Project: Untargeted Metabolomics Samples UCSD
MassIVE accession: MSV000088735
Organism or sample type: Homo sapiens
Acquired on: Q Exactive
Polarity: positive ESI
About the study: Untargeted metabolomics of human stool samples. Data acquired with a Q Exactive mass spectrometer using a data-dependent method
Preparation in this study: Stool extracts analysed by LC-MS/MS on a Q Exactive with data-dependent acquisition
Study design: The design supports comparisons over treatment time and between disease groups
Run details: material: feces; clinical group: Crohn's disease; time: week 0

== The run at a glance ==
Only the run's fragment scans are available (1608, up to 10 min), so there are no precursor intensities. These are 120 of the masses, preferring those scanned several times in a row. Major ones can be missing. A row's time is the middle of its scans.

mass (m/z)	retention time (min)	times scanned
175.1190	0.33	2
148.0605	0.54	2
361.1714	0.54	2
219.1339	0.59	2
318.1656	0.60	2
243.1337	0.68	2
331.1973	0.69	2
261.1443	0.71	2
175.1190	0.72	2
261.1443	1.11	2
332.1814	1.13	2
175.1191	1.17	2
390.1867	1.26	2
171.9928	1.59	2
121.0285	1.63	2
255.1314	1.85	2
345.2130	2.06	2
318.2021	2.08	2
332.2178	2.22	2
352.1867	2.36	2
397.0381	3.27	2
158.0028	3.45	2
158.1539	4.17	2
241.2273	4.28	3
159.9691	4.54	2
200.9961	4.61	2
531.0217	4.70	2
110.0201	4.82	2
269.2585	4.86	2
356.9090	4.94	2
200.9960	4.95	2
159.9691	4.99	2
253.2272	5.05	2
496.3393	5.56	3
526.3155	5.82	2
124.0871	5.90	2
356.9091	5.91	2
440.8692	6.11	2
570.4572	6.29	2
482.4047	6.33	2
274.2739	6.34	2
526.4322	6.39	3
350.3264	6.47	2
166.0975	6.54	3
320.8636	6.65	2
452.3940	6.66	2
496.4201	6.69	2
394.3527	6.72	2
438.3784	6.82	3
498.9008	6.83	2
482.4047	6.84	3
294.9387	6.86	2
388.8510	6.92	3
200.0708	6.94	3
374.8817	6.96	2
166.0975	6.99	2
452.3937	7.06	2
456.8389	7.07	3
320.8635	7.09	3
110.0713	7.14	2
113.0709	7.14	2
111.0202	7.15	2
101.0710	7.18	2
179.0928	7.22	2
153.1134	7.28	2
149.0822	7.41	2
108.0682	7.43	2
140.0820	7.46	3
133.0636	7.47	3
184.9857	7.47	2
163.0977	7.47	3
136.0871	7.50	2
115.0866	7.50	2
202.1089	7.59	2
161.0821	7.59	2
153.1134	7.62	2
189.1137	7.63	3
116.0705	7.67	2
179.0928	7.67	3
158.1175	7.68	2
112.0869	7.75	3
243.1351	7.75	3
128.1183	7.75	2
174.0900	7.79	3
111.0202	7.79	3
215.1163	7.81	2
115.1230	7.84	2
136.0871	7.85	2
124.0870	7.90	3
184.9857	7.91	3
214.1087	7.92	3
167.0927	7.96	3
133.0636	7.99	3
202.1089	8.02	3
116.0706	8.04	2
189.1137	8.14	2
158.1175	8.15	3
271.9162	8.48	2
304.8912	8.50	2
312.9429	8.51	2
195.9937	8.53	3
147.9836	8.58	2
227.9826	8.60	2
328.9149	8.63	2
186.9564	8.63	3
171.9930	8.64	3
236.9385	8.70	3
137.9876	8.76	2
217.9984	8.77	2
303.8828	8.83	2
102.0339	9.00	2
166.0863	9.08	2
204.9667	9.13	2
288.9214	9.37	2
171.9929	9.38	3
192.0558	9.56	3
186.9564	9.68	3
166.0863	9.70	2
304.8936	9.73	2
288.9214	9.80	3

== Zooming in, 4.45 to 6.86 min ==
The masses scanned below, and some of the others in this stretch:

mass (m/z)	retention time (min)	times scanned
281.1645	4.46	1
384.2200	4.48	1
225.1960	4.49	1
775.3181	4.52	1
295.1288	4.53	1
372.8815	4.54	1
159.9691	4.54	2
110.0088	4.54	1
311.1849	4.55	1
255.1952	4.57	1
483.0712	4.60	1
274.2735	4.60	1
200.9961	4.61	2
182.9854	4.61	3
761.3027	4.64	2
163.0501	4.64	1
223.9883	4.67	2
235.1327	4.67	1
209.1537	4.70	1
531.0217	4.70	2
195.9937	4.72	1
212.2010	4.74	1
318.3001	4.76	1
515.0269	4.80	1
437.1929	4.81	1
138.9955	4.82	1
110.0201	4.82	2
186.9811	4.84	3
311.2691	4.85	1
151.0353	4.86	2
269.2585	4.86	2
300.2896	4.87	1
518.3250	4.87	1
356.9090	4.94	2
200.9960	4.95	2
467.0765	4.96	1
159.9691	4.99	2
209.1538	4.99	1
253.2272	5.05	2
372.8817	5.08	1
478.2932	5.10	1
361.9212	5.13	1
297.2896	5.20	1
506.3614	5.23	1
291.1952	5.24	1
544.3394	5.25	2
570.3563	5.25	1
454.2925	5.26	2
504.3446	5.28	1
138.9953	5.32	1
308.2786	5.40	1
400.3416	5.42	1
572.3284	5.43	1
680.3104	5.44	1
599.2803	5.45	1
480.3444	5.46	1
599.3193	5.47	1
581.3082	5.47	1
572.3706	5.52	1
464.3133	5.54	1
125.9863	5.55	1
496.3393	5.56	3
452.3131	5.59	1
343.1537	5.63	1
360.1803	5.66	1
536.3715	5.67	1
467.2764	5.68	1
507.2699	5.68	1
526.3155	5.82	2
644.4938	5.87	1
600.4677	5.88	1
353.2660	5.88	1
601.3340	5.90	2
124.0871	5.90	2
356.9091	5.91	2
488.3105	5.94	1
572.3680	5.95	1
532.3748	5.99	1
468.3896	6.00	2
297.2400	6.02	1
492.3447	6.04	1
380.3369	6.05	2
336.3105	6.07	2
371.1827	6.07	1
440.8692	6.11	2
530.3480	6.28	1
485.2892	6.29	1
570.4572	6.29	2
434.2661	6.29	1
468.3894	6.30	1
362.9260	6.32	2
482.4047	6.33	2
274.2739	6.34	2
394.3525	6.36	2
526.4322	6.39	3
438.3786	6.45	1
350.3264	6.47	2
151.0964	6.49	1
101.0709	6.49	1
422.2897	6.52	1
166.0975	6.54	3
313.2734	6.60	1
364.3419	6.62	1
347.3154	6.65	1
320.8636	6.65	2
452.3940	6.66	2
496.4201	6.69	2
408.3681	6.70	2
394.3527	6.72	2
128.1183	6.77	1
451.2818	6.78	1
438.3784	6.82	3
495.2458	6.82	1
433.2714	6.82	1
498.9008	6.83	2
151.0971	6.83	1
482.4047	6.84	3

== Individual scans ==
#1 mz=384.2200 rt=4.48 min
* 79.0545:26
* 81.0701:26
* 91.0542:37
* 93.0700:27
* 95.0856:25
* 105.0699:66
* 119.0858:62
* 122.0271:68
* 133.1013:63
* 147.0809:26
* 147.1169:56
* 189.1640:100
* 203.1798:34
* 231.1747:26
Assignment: Ion C20H34NO4S+, likely [M+H]+ of C20H33NO4S; structure open. Estimated probability 0.71.
Annotated peaks:
m/z 79.0545 C6H7+
m/z 81.0701 C6H9+
m/z 91.0542 C7H7+
m/z 93.0700 C7H9+
m/z 95.0856 C7H11+
m/z 105.0699 C8H9+
m/z 119.0858 C9H11+
m/z 122.0271 C3H8NO2S+
m/z 133.1013 C10H13+
m/z 147.0809 C10H11O+
m/z 147.1169 C11H15+
m/z 189.1640 C14H21+ (C6H13NO4S lost)
m/z 203.1798 C15H23+ (C5H11NO4S lost)
m/z 231.1747 C16H23O+ (C4H11NO3S lost)

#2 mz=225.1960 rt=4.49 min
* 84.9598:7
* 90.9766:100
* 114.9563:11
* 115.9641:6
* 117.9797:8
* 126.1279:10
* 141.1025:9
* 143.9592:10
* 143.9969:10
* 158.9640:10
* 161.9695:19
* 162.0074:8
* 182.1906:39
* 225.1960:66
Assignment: Ion formula probably C13H25N2O+. This spectrum alone may not be enough to confirm it. Much of the strong signal is not assigned to this ion.

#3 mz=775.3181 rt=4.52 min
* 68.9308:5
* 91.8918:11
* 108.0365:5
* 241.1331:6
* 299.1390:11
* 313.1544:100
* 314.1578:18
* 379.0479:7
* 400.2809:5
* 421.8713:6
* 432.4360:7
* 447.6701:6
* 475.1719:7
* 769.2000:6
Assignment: Ion C40H47N4O12+, likely [M+H]+ of C40H46N4O12; structure open. Estimated probability 0.91. Likely class: Tetrapyrroles and derivatives.
Annotated peaks:
m/z 241.1331 C15H17N2O+
m/z 299.1390 C17H19N2O3+
m/z 313.1544 C18H21N2O3+
m/z 475.1719 C23H27N2O9+

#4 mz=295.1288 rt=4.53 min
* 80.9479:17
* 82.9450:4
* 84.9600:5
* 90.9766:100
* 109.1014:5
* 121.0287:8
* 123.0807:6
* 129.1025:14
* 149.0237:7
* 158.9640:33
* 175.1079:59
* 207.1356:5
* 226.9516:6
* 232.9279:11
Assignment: Small ions: 129.1025 C6H13N2O+, 123.0807 C8H11O+.

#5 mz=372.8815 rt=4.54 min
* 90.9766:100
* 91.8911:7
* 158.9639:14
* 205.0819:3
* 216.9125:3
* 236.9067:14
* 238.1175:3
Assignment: Likely inorganic or metal-containing ion. Estimated probability 0.80.

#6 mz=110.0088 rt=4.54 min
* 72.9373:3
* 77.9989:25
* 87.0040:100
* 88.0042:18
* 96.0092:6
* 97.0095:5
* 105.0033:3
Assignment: Reads as magnesium adduct ion (MgC3H4NO2+). Estimated probability 0.94.

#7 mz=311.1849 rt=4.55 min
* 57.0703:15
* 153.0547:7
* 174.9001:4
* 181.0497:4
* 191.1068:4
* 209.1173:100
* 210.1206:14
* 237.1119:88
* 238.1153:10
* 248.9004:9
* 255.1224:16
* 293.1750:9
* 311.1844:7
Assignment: Ion formula probably C17H27O5+. Estimated probability 0.83.
Annotated peaks:
m/z 57.0703 C4H9+
m/z 153.0547 C8H9O3+ (C9H18O2 lost)
m/z 181.0497 C9H9O4+ (C8H18O lost)
m/z 209.1173 C12H17O3+ (C5H10O2 lost)
m/z 237.1119 C13H17O4+ (C4H10O lost)
m/z 255.1224 C13H19O5+ (C4H8 lost)
m/z 293.1750 C17H25O4+ (H2O lost)
m/z 311.1844 C17H27O5+ precursor

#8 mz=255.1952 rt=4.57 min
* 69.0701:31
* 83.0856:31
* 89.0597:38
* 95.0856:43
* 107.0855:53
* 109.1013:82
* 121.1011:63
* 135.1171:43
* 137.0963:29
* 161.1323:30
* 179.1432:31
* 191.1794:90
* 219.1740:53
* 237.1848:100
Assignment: Ion formula C15H27O3+; adduct and structure open. Estimated probability 1.00.
Annotated peaks:
m/z 69.0701 C5H9+ (C10H18O3 lost)
m/z 83.0856 C6H11+ (C9H16O3 lost)
m/z 95.0856 C7H11+ (C8H16O3 lost)
m/z 107.0855 C8H11+ (C7H16O3 lost)
m/z 109.1013 C8H13+ (C7H14O3 lost)
m/z 121.1011 C9H13+ (C6H14O3 lost)
m/z 135.1171 C10H15+ (C5H12O3 lost)
m/z 137.0963 C9H13O+ (C6H14O2 lost)
m/z 161.1323 C12H17+
m/z 179.1432 C12H19O+ (C3H8O2 lost)
m/z 191.1794 C14H23+ (CH2O2 + H2O lost)
m/z 219.1740 C15H23O+ (2 H2O lost)
m/z 237.1848 C15H25O2+ (H2O lost)

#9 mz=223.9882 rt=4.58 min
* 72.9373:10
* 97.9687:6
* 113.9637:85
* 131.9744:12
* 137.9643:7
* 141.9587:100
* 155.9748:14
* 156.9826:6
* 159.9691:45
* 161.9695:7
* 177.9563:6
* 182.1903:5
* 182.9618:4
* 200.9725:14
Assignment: Likely inorganic or metal-containing ion. Estimated probability 0.80.

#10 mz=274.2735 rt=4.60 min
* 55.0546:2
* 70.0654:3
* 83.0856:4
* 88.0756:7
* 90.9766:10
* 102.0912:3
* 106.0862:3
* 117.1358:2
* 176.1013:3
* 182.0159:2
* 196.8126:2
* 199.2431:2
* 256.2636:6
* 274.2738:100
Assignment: Ion formula C16H36NO2+; adduct and structure open.

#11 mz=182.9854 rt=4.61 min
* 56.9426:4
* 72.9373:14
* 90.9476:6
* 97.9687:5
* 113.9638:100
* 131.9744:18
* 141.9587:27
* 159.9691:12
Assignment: Likely inorganic or metal-containing ion. Estimated probability 0.80.

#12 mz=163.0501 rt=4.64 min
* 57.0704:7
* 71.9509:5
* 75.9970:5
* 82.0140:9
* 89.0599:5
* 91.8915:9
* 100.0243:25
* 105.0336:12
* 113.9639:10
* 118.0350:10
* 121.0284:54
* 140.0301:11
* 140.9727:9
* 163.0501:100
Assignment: Ion C8H7N2O2+, likely [M+H]+ of C8H6N2O2; structure open.

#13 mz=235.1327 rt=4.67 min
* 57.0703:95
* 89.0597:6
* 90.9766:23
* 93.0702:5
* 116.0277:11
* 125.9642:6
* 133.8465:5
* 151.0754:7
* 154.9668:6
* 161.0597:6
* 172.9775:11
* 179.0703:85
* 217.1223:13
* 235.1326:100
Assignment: Ion C14H19O3+, likely [M+H]+ of C14H18O3; structure open. Estimated probability 0.94.
Candidates for C14H18O3 [M+H]+, with the chance of each:
7-tert-butyl-5,8-dihydroxy-3,4-dihydro-2H-naphthalen-1-one, CC(C)(C)c1cc(O)c2c(c1O)C(=O)CCC2, p=0.09
1-(3-acetyl-5-tert-butyl-2-hydroxyphenyl)ethanone, CC(=O)c1cc(C(C)(C)C)cc(C(C)=O)c1O, p=0.04
CC(C)(C)c1cc(C(=O)O)c(O)c2c1CCC2, p=0.04
not listed, p=0.83
Annotated peaks:
m/z 57.0703 C4H9+ (C10H10O3 lost)
m/z 93.0702 C7H9+ (C7H10O3 lost)
m/z 151.0754 C9H11O2+ (C5H8O lost)
m/z 161.0597 C10H9O2+ (C4H10O lost)
m/z 179.0703 C10H11O3+ (C4H8 lost)
m/z 217.1223 C14H17O2+ (H2O lost)
m/z 235.1326 C14H19O3+ precursor

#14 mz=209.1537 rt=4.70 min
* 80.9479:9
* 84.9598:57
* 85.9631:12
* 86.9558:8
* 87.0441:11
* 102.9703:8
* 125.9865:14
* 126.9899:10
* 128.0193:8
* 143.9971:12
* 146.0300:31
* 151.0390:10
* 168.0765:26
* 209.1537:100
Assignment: Ion formula probably C13H21O2+. This spectrum alone may not be enough to confirm it. Much of the strong signal is not assigned to this ion.

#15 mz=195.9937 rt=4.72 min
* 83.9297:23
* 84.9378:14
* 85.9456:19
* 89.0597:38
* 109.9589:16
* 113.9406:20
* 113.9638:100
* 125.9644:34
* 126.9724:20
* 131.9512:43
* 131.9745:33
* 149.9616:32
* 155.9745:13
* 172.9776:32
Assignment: Likely inorganic or metal-containing ion. Estimated probability 0.80.

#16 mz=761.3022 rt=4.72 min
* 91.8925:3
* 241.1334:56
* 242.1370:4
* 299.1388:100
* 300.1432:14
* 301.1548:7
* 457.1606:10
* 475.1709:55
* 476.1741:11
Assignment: Ion C39H45N4O12+, likely [M+H]+ of C39H44N4O12; structure open. Estimated probability 0.92. Likely class: Tetrapyrroles and derivatives.
Candidates for C39H44N4O12 [M+H]+, with the chance of each:
Bilirubin glucuronide, C=CC1=C(C)C(=Cc2[nH]c(Cc3[nH]c(C=C4NC(=O)C(C)=C4C=C)c(C)c3CCC(=O)O)c(CCC(=O)OC3OC(C(=O)O)C(O)C(O)C3O)c2C)NC1=O, p=0.25
mono(glucosyluronic acid)bilirubin, C=CC1=C(C)C(=Cc2[nH]c(Cc3[nH]c(C=C4NC(=O)C(C)=C4C=C)c(C)c3CCC(=O)OC3OC(C(=O)O)C(O)C(O)C3O)c(CCC(=O)O)c2C)NC1=O, p=0.21
C=CC1=C(C)C(=Cc2[nH]c(Cc3[nH]c(C=C4NC(=O)C(C)=C4C=C)c(C)c3CCC(=O)O)c(CCC(=O)OC3C(O)OC(C(=O)O)C(O)C3O)c2C)NC1=O, p=0.06
not listed, p=0.48
Annotated peaks:
m/z 241.1334 C15H17N2O+
m/z 299.1388 C17H19N2O3+
m/z 301.1548 C17H21N2O3+
m/z 457.1606 C23H25N2O8+
m/z 475.1709 C23H27N2O9+

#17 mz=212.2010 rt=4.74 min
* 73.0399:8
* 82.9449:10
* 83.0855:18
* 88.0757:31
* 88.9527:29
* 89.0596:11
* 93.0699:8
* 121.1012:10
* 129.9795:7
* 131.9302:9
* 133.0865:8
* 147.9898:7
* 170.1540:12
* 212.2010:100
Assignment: Tentatively N-Ethyl-4-menthane-3-carboxamide, CCNC(=O)C1CC(C)CCC1C(C)C (C13H25NO, [M+H]+).

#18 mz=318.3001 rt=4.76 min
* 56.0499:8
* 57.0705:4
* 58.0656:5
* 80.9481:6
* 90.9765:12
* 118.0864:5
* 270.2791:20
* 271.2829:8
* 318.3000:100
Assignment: Tentatively N,N-bis(2-hydroxyethyl)tetradecan-1-amine oxide, CCCCCCCCCCCCCC[N+]([O-])(CCO)CCO or a related isomer (C18H39NO3, [M+H]+). Estimated probability 0.66. Likely class: Organonitrogen compounds.
Annotated peaks:
m/z 56.0499 C3H6N+
m/z 57.0705 C4H9+
m/z 58.0656 C3H8N+
m/z 118.0864 C5H12NO2+
m/z 270.2791 C17H36NO+ (CH4O2 lost)
m/z 318.3000 C18H40NO3+ precursor

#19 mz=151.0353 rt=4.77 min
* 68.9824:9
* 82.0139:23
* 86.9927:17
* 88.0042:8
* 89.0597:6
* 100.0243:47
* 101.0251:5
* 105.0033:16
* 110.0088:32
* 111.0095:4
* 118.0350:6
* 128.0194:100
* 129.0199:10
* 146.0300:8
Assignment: Reads as magnesium adduct ion (MgC5H7N2O2+). Estimated probability 0.79.

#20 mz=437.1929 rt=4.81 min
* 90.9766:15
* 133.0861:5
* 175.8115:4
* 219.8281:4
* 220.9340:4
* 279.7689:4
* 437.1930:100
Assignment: Ion formula probably C24H30NaO6+. This scan alone may not settle the call.

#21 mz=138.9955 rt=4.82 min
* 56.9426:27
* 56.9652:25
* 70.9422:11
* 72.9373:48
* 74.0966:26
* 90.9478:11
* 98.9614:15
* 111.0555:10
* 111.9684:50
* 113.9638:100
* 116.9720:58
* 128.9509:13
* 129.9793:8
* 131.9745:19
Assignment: Likely inorganic or metal-containing ion. Estimated probability 0.80.

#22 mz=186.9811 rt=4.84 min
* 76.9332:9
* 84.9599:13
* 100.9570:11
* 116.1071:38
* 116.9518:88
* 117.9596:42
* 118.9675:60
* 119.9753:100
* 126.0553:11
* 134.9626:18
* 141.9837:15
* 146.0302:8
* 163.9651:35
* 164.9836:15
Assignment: Likely inorganic or metal-containing ion. Estimated probability 0.80.

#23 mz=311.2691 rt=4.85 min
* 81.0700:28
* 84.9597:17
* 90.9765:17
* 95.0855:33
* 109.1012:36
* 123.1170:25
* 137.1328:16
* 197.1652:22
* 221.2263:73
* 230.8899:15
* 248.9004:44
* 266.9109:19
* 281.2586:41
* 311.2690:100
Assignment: Ion formula C18H35N2O2+; adduct and structure open. Estimated probability 0.96.
Annotated peaks:
m/z 81.0700 C6H9+
m/z 95.0855 C7H11+
m/z 109.1012 C8H13+
m/z 123.1170 C9H15+ (C9H20N2O2 lost)
m/z 137.1328 C10H17+ (C8H18N2O2 lost)
m/z 197.1652 C11H21N2O+ (C7H14O lost)
m/z 221.2263 C16H29+ (C2H6N2O2 lost)
m/z 281.2586 C17H33N2O+ (CH2O lost)
m/z 311.2690 C18H35N2O2+ precursor

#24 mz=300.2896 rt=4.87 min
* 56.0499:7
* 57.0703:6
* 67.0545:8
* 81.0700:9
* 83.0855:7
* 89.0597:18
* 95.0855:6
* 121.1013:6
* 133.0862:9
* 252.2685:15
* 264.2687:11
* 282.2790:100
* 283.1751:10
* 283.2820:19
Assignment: Ion C18H38NO2+, likely [M+H]+ of C18H37NO2; structure open. Estimated probability 0.99.
Annotated peaks:
m/z 56.0499 C3H6N+
m/z 57.0703 C4H9+
m/z 67.0545 C5H7+
m/z 81.0700 C6H9+
m/z 83.0855 C6H11+
m/z 95.0855 C7H11+
m/z 121.1013 C9H13+
m/z 252.2685 C17H34N+ (CH4O2 lost)
m/z 264.2687 C18H34N+ (2 H2O lost)
m/z 282.2790 C18H36NO+ (H2O lost)

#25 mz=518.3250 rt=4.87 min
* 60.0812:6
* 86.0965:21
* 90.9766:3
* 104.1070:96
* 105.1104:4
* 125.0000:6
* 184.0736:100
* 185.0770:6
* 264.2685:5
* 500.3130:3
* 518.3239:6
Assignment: Lipid: LPC 18:3 (C26H48NO7P, [M+H]+). Double-bond position and branching are not determined.
Annotated peaks:
m/z 60.0812 C3H10N+
m/z 86.0965 C5H12N+
m/z 104.1070 C5H14NO+
m/z 125.0000 C2H6O4P+
m/z 184.0736 C5H15NO4P+
m/z 264.2685 C18H34N+
m/z 518.3239 C26H49NO7P+ precursor

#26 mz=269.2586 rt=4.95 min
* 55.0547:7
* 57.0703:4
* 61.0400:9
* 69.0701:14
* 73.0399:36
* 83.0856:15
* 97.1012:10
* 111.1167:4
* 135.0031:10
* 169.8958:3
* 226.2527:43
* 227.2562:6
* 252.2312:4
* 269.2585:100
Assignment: Ion C16H33N2O+, likely [M+H]+ of C16H32N2O; structure open. Estimated probability 0.78.
Annotated peaks:
m/z 55.0547 C4H7+
m/z 57.0703 C4H9+
m/z 69.0701 C5H9+
m/z 73.0399 C2H5N2O+ (C14H28 lost)
m/z 83.0856 C6H11+ (C10H22N2O lost)
m/z 97.1012 C7H13+ (C9H20N2O lost)
m/z 111.1167 C8H15+ (C8H18N2O lost)
m/z 226.2527 C15H32N+ (HNCO lost)
m/z 269.2585 C16H33N2O+ precursor

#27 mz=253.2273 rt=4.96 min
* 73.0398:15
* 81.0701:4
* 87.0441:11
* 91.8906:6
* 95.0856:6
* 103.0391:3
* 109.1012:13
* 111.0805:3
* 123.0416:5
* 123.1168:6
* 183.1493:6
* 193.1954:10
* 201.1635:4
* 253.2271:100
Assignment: Ion formula C15H29N2O+; adduct and structure open. Estimated probability 0.97.
Annotated peaks:
m/z 73.0398 C2H5N2O+ (C13H24 lost)
m/z 81.0701 C6H9+ (C9H20N2O lost)
m/z 95.0856 C7H11+ (C8H18N2O lost)
m/z 109.1012 C8H13+ (C7H16N2O lost)
m/z 111.0805 C7H11O+ (C8H18N2 lost)
m/z 123.1168 C9H15+ (C6H14N2O lost)
m/z 183.1493 C10H19N2O+ (C5H10 lost)
m/z 193.1954 C14H25+ (CH4N2O lost)
m/z 253.2271 C15H29N2O+ precursor

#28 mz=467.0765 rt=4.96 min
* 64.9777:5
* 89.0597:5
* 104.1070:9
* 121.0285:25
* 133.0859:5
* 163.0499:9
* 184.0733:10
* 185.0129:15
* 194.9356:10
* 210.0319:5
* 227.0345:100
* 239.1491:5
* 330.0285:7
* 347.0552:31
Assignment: Small ions: 104.1070 C5H14NO+, 89.0597 C4H9O2+. Formula candidates: C21H21Cl2N2O6+ 0.14.

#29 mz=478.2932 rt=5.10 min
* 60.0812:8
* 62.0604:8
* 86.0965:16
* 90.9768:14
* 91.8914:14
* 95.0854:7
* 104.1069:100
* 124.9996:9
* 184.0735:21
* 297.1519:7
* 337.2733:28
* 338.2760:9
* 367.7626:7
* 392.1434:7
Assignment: Ion formula C23H45NO7P+; adduct and structure open. Estimated probability 0.99. Likely class: Glycerophospholipids.
Annotated peaks:
m/z 60.0812 C3H10N+
m/z 62.0604 C2H8NO+
m/z 86.0965 C5H12N+
m/z 95.0854 C7H11+
m/z 104.1069 C5H14NO+
m/z 124.9996 C2H6O4P+
m/z 184.0735 C5H15NO4P+
m/z 337.2733 C21H37O3+ (C2H8NO4P lost)

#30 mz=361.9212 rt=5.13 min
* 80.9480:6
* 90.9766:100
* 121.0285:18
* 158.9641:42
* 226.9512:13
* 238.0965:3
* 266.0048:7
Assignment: Likely inorganic or metal-containing ion. Estimated probability 0.65.

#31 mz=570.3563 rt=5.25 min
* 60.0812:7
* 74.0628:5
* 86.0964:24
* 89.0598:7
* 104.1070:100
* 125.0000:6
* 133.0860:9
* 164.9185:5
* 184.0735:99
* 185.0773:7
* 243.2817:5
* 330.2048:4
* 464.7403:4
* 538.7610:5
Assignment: [M+H]+ of LPC 22:5, C30H52NO7P (rule-based lipid annotation).
Annotated peaks:
m/z 60.0812 C3H10N+
m/z 86.0964 C5H12N+
m/z 104.1070 C5H14NO+
m/z 125.0000 C2H6O4P+
m/z 184.0735 C5H15NO4P+
m/z 330.2048 C13H33NO6P+

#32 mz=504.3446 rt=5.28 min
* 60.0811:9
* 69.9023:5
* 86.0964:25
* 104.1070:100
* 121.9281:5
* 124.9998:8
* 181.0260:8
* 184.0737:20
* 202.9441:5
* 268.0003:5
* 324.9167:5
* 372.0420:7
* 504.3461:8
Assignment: Ion C26H51NO6P+, likely [M+H]+ of C26H50NO6P; structure open. Estimated probability 0.91. Likely class: Glycerophospholipids.
Annotated peaks:
m/z 60.0811 C3H10N+
m/z 86.0964 C5H12N+
m/z 104.1070 C5H14NO+
m/z 124.9998 C2H6O4P+
m/z 181.0260 C5H10O5P+
m/z 184.0737 C5H15NO4P+
m/z 504.3461 C26H51NO6P+ precursor

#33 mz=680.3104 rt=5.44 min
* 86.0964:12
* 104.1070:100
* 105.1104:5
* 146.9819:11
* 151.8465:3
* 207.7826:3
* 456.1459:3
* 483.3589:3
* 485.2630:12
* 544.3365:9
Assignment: Small ions: 104.1070 C5H14NO+, 86.0964 C5H12N+. Commonly read as 104.1070 (choline), though other structures fit.

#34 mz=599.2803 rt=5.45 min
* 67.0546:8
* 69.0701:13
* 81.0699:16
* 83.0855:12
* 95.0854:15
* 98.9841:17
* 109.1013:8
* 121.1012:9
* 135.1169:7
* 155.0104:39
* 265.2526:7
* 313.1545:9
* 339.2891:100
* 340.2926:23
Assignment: Small ions: 135.1169 C10H15+, 121.1012 C9H13+, 109.1013 C8H13+, 95.0854 C7H11+, 83.0855 C6H11+, 81.0699 C6H9+, 69.0701 C5H9+, 67.0546 C5H7+.

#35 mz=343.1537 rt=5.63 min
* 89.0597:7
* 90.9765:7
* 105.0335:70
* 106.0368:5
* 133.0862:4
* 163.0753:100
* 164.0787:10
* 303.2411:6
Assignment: Tentatively Di(propylene glycol) dibenzoate, CC(COCC(C)OC(=O)c1ccccc1)OC(=O)c1ccccc1 (C20H22O5, [M+H]+). Estimated probability 0.60. Likely class: Benzene and substituted derivatives.
Candidates for C20H22O5 [M+H]+, with the chance of each:
Di(propylene glycol) dibenzoate, CC(COCC(C)OC(=O)c1ccccc1)OC(=O)c1ccccc1, p=0.60
2-(2-benzoyloxypropoxy)propyl benzoate, CC(COC(=O)c1ccccc1)OCC(C)OC(=O)c1ccccc1, p=0.11
3-(3-benzoyloxypropoxy)propyl benzoate, O=C(OCCCOCCCOC(=O)c1ccccc1)c1ccccc1, p=0.10
2-(1-benzoyloxypropan-2-yloxy)propyl benzoate, CC(COC(=O)c1ccccc1)OC(C)COC(=O)c1ccccc1, p=0.09
not listed, p=0.10
Annotated peaks:
m/z 105.0335 C7H5O+
m/z 163.0753 C10H11O2+ (C10H12O3 lost)

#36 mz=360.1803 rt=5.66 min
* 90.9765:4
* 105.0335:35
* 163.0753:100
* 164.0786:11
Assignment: Appears at about the same time as scan 35, and the two masses fit one molecule, C20H22O5, as [M+H]+ there and [M+NH4]+ here. So this ion is probably C20H26NO5+.
Annotated peaks:
m/z 105.0335 C7H5O+
m/z 163.0753 C10H11O2+ (C10H15NO3 lost)

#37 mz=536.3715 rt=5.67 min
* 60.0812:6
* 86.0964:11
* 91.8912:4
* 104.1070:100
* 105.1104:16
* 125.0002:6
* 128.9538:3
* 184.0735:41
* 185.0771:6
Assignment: Fragments are those of a lysophosphatidylcholine. Mass fits LPC 19:1, C27H54NO7P, as [M+H]+. Double-bond position and branching are not determined.
Annotated peaks:
m/z 60.0812 C3H10N+
m/z 86.0964 C5H12N+
m/z 104.1070 C5H14NO+
m/z 125.0002 C2H6O4P+
m/z 184.0735 C5H15NO4P+

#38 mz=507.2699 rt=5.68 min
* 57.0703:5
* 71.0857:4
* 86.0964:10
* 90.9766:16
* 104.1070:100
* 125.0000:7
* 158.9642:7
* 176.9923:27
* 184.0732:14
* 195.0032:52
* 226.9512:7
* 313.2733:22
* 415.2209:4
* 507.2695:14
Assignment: Ion formula C22H45NaO9P+; adduct and structure open.

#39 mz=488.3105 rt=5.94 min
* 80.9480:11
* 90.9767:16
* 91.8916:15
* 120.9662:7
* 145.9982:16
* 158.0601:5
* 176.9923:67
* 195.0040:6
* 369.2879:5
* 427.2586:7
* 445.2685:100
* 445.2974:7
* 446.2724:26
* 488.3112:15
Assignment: Likely the lipid LPE O-18:1 (C23H48NO6P, [M+Na]+). Estimated probability 0.70.
Annotated peaks:
m/z 145.9982 C2H6NNaO3P+
m/z 158.0601 C10H8NO+
m/z 176.9923 C3H7NaO5P+
m/z 427.2586 C21H41NaO5P+ (C2H7NO lost)
m/z 445.2685 C21H43NaO6P+ (C2H5N lost)
m/z 488.3112 C23H48NNaO6P+ precursor

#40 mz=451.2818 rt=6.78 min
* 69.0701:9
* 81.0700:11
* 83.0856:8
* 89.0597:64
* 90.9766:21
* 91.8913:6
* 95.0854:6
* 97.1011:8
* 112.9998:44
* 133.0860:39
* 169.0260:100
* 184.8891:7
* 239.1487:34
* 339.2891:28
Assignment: Ion C22H44O7P+, likely [M+H]+ of C22H43O7P; structure open. Estimated probability 0.85.
Candidates for C22H43O7P [M+H]+, with the chance of each:
CCCCCCCCC=CCCCCCCCC(=O)OCC(O)COP(=O)(O)OC, p=0.21
CCCCCCCCC=CCCCCCCCC(=O)OC(CO)COP(=O)(O)OC, p=0.03
not listed, p=0.76
Annotated peaks:
m/z 69.0701 C5H9+
m/z 81.0700 C6H9+
m/z 83.0856 C6H11+
m/z 89.0597 C4H9O2+
m/z 95.0854 C7H11+
m/z 97.1011 C7H13+
m/z 112.9998 CH6O4P+
m/z 133.0860 C6H13O3+
m/z 169.0260 C4H10O5P+
m/z 339.2891 C21H39O3+ (CH5O4P lost)

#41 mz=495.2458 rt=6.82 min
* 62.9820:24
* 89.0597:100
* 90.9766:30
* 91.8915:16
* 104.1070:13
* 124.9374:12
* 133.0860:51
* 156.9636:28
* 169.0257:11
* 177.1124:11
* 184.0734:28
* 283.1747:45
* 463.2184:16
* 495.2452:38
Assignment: Comes out with scan 40, and the two masses fit one molecule, C22H43O7P, as [M+H]+ there and [M+2Na-H]+ here. Without that clue: Small ions: 133.0860 C6H13O3+, 104.1070 C5H14NO+, 89.0597 C4H9O2+. Commonly read as 133.0860 (polyethylene glycol unit), 89.0597 (polyethylene glycol unit), though other structures fit.

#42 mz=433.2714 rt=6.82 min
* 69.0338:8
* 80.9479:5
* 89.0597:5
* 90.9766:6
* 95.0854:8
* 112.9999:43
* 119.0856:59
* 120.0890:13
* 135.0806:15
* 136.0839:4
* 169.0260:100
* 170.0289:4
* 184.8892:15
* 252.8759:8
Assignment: Ion formula probably C22H42O6P+. Another ion of the same compound would help confirm this. Estimated probability 0.82.
Annotated peaks:
m/z 69.0338 C4H5O+
m/z 95.0854 C7H11+
m/z 112.9999 CH6O4P+
m/z 119.0856 C9H11+
m/z 135.0806 C9H11O+
m/z 169.0260 C4H10O5P+

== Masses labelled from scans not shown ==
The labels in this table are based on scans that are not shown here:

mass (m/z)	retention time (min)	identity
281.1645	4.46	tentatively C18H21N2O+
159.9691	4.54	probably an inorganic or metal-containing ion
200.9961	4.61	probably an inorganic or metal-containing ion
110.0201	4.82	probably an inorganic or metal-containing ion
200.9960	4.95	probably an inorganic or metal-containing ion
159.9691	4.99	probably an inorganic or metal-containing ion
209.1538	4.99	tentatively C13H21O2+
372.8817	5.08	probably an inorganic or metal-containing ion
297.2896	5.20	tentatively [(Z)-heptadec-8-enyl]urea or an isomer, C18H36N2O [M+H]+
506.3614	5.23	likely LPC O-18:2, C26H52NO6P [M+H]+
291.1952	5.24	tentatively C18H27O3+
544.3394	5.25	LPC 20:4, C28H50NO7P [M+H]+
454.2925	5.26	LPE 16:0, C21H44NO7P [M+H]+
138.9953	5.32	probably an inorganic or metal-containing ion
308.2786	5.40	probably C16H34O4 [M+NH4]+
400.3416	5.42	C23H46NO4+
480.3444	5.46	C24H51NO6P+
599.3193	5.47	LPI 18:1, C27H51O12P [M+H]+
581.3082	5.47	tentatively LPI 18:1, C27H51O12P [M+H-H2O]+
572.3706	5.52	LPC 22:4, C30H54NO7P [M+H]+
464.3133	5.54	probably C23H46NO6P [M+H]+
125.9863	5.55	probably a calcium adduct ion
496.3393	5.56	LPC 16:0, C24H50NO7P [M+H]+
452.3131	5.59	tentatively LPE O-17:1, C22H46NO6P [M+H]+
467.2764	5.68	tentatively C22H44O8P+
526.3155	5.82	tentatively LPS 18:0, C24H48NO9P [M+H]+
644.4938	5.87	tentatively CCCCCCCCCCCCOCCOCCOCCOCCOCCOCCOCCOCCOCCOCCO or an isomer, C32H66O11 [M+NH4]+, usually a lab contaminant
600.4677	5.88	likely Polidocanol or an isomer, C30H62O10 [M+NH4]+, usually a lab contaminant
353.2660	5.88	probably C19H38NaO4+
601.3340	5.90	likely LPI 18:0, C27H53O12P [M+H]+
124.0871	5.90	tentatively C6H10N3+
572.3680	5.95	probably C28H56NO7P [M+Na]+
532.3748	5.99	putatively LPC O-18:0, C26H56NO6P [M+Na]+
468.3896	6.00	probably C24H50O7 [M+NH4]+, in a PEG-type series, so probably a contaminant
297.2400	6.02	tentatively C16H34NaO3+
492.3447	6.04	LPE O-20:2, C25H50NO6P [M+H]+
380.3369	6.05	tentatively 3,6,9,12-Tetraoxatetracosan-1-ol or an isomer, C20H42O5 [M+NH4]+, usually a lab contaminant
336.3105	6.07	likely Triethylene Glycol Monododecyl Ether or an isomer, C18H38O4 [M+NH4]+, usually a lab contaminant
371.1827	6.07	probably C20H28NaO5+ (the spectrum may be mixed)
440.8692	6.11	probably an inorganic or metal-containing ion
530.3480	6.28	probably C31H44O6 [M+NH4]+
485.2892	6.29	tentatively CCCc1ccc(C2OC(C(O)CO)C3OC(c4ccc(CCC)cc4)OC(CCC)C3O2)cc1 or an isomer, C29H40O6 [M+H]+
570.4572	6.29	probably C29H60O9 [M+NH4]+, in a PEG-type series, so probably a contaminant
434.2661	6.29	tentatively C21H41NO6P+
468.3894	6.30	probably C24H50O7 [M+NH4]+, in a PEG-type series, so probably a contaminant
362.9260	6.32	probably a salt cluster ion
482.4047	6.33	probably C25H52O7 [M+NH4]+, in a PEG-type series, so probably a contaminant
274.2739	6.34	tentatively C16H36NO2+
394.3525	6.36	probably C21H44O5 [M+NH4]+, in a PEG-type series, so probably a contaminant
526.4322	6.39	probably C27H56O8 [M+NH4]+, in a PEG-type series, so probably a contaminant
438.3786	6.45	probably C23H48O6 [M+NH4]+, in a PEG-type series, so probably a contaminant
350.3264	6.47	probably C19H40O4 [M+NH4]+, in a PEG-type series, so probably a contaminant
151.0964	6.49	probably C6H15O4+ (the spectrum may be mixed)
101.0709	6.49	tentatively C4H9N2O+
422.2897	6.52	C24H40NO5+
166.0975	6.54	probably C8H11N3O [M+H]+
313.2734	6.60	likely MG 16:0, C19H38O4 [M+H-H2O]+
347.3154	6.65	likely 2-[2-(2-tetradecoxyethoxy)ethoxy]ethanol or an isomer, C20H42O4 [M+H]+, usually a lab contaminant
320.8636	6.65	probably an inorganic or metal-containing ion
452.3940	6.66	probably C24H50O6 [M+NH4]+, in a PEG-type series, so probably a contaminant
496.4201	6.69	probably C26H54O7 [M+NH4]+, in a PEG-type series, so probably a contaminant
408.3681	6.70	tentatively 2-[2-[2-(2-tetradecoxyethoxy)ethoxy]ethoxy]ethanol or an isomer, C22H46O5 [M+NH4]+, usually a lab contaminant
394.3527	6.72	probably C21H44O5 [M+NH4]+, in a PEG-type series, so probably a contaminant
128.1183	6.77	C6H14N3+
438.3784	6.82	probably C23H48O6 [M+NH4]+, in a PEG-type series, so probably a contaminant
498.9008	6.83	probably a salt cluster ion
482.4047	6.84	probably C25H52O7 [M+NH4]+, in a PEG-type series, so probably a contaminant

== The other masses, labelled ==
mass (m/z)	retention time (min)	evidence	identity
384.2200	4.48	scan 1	probably C20H33NO4S [M+H]+
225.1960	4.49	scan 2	tentatively C13H25N2O+ (the spectrum may be mixed)
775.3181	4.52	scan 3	probably C40H46N4O12 [M+H]+
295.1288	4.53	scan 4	no label
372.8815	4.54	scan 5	probably an inorganic or metal-containing ion
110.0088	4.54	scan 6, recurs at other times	probably a magnesium adduct ion (perhaps background, or a peak's tail)
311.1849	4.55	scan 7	tentatively C17H27O5+
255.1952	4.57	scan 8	C15H27O3+
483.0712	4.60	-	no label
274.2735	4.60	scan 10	probably C16H36NO2+
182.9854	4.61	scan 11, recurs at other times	probably an inorganic or metal-containing ion (perhaps background, or a peak's tail)
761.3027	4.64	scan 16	probably C39H44N4O12 [M+H]+
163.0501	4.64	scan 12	probably C8H6N2O2 [M+H]+
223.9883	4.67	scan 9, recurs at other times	probably an inorganic or metal-containing ion (perhaps background, or a peak's tail)
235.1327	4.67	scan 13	probably C14H18O3 [M+H]+
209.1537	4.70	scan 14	tentatively C13H21O2+ (the spectrum may be mixed)
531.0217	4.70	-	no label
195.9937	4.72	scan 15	probably an inorganic or metal-containing ion
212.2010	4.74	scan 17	tentatively N-Ethyl-4-menthane-3-carboxamide, C13H25NO [M+H]+
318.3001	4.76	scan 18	tentatively N,N-bis(2-hydroxyethyl)tetradecan-1-amine oxide or an isomer, C18H39NO3 [M+H]+, usually a lab contaminant
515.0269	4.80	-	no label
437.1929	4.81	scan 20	tentatively C24H30NaO6+
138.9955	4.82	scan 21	probably an inorganic or metal-containing ion
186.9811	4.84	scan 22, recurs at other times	probably an inorganic or metal-containing ion (perhaps background, or a peak's tail)
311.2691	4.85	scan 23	C18H35N2O2+
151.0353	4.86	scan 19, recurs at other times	probably a magnesium adduct ion (perhaps background, or a peak's tail)
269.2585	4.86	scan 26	probably C16H32N2O [M+H]+
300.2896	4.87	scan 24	probably C18H37NO2 [M+H]+
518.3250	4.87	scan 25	LPC 18:3, C26H48NO7P [M+H]+
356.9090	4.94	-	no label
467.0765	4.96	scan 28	no label
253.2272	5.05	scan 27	C15H29N2O+
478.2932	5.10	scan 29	C23H45NO7P+
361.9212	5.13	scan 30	probably an inorganic or metal-containing ion
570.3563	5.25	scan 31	LPC 22:5, C30H52NO7P [M+H]+
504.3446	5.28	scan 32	probably C26H50NO6P [M+H]+
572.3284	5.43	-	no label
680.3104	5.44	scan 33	no label
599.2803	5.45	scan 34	no label
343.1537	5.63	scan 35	tentatively Di(propylene glycol) dibenzoate, C20H22O5 [M+H]+, usually a lab contaminant
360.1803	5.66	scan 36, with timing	probably [M+NH4]+ of the molecule that gives 343.1537 (tentatively Di(propylene glycol) dibenzoate), usually a lab contaminant
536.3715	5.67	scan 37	LPC 19:1, C27H54NO7P [M+H]+
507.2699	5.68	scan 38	probably C22H45NaO9P+
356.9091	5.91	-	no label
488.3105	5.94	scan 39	likely LPE O-18:1, C23H48NO6P [M+Na]+
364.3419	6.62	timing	probably [M+NH4]+ of the molecule that gives 347.3154 (likely 2-[2-(2-tetradecoxyethoxy)ethoxy]ethanol or an isomer), usually a lab contaminant
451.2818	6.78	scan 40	probably C22H43O7P [M+H]+
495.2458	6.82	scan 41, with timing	probably [M+2Na-H]+ of the molecule that gives 451.2818 (C22H43O7P)
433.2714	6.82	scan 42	tentatively C22H42O6P+
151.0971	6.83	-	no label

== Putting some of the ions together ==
- At 5.63 min, 2 masses probably come from one molecule, tentatively Di(propylene glycol) dibenzoate (C20H22O5), usually a lab contaminant: 343.1537 [M+H]+ and 360.1803 [M+NH4]+.
- At 6.65 min, 2 masses probably come from one molecule, likely 2-[2-(2-tetradecoxyethoxy)ethoxy]ethanol or an isomer (C20H42O4), usually a lab contaminant: 347.3154 [M+H]+ and 364.3419 [M+NH4]+.
- At 6.78 min, 2 masses probably come from one molecule, C22H43O7P: 451.2818 [M+H]+ and 495.2458 [M+2Na-H]+.